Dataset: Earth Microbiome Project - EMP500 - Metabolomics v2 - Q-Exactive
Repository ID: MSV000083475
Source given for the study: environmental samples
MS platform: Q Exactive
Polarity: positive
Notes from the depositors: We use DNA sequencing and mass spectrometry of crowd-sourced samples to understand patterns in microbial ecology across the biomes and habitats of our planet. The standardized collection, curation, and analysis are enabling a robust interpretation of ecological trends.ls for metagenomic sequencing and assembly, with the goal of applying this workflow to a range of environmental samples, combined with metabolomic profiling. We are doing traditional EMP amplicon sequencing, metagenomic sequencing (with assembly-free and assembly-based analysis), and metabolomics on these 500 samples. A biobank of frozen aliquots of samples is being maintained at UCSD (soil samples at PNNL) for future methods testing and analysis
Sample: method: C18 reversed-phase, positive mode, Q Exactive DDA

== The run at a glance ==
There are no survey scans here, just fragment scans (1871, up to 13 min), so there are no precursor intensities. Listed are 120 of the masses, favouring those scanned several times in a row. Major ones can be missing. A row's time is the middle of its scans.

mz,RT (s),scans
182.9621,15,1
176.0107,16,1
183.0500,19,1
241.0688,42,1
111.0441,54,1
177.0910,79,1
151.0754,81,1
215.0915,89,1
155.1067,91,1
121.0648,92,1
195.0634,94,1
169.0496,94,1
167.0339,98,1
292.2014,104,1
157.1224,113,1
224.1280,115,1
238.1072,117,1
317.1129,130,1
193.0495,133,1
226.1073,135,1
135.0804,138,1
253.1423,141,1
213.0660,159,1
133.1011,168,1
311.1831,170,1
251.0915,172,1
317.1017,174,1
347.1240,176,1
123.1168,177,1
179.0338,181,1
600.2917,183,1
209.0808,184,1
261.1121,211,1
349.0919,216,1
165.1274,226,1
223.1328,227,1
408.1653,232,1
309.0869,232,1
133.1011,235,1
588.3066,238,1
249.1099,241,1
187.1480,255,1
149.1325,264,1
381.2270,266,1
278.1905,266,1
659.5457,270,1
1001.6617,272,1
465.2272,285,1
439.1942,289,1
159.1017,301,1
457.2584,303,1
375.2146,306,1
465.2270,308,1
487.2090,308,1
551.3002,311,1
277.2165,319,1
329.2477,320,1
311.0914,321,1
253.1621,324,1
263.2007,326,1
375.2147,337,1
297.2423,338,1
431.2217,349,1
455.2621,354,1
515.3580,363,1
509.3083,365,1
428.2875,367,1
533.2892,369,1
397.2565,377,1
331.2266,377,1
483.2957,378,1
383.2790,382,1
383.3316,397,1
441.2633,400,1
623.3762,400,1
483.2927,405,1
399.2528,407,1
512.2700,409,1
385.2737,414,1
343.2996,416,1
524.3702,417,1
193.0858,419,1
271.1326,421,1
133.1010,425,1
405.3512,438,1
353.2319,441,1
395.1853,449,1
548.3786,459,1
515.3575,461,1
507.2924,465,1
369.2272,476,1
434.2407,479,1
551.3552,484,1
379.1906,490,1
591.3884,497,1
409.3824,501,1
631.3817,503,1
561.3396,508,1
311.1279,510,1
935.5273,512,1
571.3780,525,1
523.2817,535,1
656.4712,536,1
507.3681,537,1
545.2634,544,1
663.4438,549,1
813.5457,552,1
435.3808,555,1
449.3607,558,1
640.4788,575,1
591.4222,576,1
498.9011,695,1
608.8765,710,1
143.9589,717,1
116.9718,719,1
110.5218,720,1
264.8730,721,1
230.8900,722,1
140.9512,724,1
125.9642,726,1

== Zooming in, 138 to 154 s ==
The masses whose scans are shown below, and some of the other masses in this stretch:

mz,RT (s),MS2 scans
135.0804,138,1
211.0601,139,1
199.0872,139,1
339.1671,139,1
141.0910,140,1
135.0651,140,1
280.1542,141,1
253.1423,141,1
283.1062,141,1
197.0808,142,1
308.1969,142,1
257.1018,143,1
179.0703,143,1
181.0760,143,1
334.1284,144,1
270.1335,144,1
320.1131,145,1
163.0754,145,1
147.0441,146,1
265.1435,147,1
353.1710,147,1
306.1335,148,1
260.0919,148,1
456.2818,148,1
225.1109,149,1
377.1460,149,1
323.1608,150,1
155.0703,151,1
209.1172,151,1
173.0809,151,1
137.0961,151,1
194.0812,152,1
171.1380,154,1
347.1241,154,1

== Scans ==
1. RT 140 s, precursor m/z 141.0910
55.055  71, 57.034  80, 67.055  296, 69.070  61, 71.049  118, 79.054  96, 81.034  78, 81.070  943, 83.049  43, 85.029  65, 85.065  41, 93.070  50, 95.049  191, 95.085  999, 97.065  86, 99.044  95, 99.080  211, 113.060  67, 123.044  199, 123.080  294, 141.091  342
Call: C8H13O2+; most likely C8H12O2 as [M+H]+. No structure assigned. Estimated probability 0.80.

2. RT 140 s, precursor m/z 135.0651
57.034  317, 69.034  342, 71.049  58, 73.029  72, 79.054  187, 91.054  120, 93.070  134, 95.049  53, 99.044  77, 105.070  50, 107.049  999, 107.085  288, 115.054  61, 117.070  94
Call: C5H11O4+; most likely C5H10O4 as [M+H]+. No structure assigned.

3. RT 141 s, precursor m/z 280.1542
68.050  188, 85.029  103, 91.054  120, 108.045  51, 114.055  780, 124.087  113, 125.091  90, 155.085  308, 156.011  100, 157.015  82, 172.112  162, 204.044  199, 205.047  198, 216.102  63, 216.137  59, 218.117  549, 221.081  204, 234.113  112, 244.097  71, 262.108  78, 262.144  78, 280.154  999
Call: The ion is C15H22NO4+. Estimated probability 0.97.

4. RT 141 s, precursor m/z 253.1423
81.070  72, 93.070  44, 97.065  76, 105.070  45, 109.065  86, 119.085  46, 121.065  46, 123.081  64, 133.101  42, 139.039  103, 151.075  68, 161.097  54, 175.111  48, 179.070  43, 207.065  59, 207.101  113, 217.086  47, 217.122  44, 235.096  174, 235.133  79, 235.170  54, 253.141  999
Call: Precursor loses 2 H2O to 217.122, C2H6O to 207.101. Fragments with one fitting formula: 151.075 C9H11O2+, 139.039 C7H7O3+, 109.065 C7H9O+, 97.065 C6H9O+, 81.070 C6H9+.

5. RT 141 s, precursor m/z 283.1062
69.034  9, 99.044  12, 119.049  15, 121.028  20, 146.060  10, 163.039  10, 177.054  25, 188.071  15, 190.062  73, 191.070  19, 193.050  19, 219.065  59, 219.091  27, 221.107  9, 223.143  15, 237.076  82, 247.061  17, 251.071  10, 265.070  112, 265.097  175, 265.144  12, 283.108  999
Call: Precursor loses CH2O2 + H2O to 219.091. Fragments with one fitting formula: 121.028 C7H5O2+, 99.044 C5H7O2+.

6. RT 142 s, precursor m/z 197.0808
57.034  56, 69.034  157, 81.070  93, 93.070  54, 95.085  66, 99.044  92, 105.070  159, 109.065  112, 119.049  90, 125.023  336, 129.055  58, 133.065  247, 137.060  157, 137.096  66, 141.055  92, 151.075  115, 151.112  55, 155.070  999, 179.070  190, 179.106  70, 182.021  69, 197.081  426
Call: The ion is C10H13O4+. Estimated probability 0.99.

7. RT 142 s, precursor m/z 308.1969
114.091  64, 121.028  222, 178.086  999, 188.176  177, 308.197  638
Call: C16H26N3O3+; most likely C16H25N3O3 as [M+H]+. No structure assigned. Estimated probability 0.99. Class: Benzene and substituted derivatives.
Possible structures for C16H25N3O3 [M+H]+ (probability): CC(=O)NCCCCNCCCNC(=O)c1ccc(O)cc1 (in silico), p=0.08; CC(=O)NCCCCNCCCNC(=O)c1ccccc1O (in silico), p=0.08; none of these, p=0.84

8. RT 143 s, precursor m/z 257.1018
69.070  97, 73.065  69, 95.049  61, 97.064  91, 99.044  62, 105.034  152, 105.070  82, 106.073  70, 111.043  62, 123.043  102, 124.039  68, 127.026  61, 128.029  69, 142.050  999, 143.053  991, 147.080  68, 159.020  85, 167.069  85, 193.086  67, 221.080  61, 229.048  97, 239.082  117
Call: Ion formula probably C12H17O6+. Another ion of the same compound would help confirm this.

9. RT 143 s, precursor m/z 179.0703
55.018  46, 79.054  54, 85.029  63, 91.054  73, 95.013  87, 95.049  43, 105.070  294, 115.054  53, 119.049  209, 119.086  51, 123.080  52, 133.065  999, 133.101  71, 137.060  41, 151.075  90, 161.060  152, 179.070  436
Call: The ion is C10H11O3+. Estimated probability 1.00.

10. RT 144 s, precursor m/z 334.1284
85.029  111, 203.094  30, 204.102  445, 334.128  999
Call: Ion formula probably C17H20NO6+. Estimated probability 0.81.
Possible structures for C17H19NO6 [M+H]+ (probability): COC(=O)C=CC(=O)OCC(C)(C)C(=O)C(=O)Nc1ccccc1, p=0.12; CCCC(=O)Nc1ccc(C(=O)COC(=O)C2=COCCO2)cc1, p=0.03; none of these, p=0.85

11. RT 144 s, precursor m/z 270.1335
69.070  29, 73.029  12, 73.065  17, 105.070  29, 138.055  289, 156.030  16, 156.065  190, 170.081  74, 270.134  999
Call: The ion is C13H20NO5+. Estimated probability 0.99.

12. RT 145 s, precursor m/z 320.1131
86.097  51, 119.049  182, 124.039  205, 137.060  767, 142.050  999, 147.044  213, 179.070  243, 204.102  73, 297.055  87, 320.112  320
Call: C16H18NO6+; most likely C16H17NO6 as [M+H]+. No structure assigned. Estimated probability 0.87.

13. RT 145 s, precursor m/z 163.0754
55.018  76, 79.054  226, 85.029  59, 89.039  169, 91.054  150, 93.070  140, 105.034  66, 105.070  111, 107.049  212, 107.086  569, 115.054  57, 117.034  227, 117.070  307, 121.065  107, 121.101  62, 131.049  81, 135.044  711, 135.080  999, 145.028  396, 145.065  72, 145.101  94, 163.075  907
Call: The ion is C10H11O2+. Estimated probability 1.00.

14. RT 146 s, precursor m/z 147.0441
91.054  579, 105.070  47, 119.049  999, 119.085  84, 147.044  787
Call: The ion is C9H7O2+. Estimated probability 1.00.

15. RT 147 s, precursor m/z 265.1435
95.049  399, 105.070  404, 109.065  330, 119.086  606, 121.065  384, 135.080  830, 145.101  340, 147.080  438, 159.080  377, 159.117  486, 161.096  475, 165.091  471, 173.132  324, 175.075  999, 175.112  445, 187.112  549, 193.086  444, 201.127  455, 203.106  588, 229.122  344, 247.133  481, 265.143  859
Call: The ion is C15H21O4+. Estimated probability 1.00.

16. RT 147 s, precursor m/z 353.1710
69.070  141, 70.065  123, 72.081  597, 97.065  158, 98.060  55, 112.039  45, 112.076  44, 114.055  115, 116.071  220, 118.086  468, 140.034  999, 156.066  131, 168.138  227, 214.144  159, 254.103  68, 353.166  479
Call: C17H25N2O6+; most likely C17H24N2O6 as [M+H]+. No structure assigned. Estimated probability 0.79. Class: Carboxylic acids and derivatives.
Possible structures for C17H24N2O6 [M+H]+ (probability): CC(C)C(C(=O)O)N(C(=O)CCCCCO)C(=O)c1cccnc1O (in silico), p=0.13; none of these, p=0.87

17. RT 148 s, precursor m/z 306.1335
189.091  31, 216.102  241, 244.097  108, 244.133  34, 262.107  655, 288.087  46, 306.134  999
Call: The ion is C16H20NO5+. Estimated probability 0.98.

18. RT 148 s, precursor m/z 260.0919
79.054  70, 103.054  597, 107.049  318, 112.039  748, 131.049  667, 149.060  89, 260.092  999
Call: The ion is C14H14NO4+. Estimated probability 0.98.

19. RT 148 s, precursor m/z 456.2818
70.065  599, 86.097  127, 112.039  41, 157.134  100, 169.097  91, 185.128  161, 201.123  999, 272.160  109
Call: C21H38N5O6+; most likely C21H37N5O6 as [M+H]+. No structure assigned. A better scan would help confirm this. Estimated probability 0.85.

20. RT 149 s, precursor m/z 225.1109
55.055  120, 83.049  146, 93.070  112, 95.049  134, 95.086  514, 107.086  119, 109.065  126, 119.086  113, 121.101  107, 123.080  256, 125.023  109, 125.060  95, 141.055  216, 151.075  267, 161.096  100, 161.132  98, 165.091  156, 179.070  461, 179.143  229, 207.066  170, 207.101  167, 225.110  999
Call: Precursor loses H2O to 207.101, C2H4O2 to 165.091. Fragments with one fitting formula: 151.075 C9H11O2+, 141.055 C7H9O3+, 123.080 C8H11O+, 95.086 C7H11+, 83.049 C5H7O+.

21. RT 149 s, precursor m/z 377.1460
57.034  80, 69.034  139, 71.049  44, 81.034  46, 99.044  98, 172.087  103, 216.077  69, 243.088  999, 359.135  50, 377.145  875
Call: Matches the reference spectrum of Riboflavin. Formula C17H20N4O6, ion [M+H]+, structure Cc1cc2nc3c(=O)[nH]c(=O)nc-3n(CC(O)C(O)C(O)CO)c2cc1C. (Organoheterocyclic compounds > Pteridines and derivatives)

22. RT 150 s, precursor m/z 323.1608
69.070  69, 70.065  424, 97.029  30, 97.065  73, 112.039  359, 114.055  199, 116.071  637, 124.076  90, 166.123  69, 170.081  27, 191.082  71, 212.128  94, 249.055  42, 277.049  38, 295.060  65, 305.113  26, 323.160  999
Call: Formula candidates: C16H23N2O5+ 0.11. Fragments with one fitting formula: 124.076 C7H10NO+, 116.071 C5H10NO2+, 114.055 C5H8NO2+, 112.039 C5H6NO2+, 70.065 C4H8N+. Often a marker: 70.065 (proline immonium); isomers are possible.

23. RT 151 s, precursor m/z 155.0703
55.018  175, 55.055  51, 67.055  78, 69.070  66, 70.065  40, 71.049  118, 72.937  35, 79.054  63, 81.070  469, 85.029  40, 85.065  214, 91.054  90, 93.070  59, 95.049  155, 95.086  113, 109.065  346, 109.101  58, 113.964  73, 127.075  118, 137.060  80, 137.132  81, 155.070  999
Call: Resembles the [M+H]+ spectrum of 2-(hydroxymethyl)benzoic acid (O=C(O)c1ccccc1CO, m/z 153.0546); the precursor differs by +H2. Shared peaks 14, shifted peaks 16. Formula C8H10O3, [M+H]+. Likely change: two more hydrogens (a reduced form). The scaffold is a hypothesis.

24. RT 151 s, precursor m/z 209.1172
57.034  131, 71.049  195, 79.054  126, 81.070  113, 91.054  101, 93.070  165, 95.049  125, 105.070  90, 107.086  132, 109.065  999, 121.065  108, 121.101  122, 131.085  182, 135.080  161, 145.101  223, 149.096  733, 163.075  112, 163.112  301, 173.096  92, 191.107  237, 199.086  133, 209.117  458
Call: The ion is C12H17O3+. Estimated probability 1.00.

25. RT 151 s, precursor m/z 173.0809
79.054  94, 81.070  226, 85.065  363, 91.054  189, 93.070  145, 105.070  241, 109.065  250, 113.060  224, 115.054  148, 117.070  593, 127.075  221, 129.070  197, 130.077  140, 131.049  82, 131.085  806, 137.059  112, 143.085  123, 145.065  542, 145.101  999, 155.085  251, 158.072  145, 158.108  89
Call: C8H13O4+; most likely C8H12O4 as [M+H]+. No structure assigned.

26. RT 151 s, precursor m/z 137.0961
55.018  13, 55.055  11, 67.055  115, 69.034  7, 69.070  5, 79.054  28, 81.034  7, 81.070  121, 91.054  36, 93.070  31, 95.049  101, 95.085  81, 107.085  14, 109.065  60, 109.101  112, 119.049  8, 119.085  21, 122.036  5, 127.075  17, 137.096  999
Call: The ion is C9H13O+. Estimated probability 1.00.

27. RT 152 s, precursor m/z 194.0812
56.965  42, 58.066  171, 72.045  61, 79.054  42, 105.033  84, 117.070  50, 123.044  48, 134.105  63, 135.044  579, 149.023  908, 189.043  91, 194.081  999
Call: C10H12NO3+; most likely C10H11NO3 as [M+H]+. No structure assigned. Estimated probability 0.91. Class: Benzene and substituted derivatives.

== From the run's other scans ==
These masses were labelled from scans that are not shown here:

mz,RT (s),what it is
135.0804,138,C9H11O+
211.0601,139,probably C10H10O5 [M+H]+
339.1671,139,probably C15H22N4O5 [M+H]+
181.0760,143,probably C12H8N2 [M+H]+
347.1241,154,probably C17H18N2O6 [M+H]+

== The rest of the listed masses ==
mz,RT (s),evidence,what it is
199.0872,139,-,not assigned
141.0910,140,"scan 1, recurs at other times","probably C8H12O2 [M+H]+ (perhaps background, or a peak's tail)"
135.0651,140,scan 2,probably C5H10O4 [M+H]+
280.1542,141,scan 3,C15H22NO4+
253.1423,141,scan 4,not assigned
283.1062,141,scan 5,not assigned
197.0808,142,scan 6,C10H13O4+
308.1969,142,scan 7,probably C16H25N3O3 [M+H]+
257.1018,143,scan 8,tentatively C12H17O6+
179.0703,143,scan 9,C10H11O3+
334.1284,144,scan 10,tentatively C17H20NO6+
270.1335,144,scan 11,C13H20NO5+
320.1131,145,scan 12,probably C16H17NO6 [M+H]+
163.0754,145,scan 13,C10H11O2+
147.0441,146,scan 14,C9H7O2+
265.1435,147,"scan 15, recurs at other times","C15H21O4+ (perhaps background, or a peak's tail)"
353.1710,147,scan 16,probably C17H24N2O6 [M+H]+
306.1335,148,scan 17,C16H20NO5+
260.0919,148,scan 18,C14H14NO4+
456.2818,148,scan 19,probably C21H37N5O6 [M+H]+
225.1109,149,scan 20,not assigned
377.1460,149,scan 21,"putatively Riboflavin, C17H20N4O6 [M+H]+"
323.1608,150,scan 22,not assigned
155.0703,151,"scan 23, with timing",probably [M+H-H2O]+ of the molecule that gives 173.0809 (C8H12O4)
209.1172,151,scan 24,C12H17O3+
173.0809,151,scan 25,probably C8H12O4 [M+H]+
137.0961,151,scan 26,C9H13O+
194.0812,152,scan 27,probably C10H11NO3 [M+H]+
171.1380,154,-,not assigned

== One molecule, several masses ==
- At 151 s, 2 masses probably come from one molecule, C8H12O4: 173.0809 [M+H]+ and 155.0703 [M+H-H2O]+.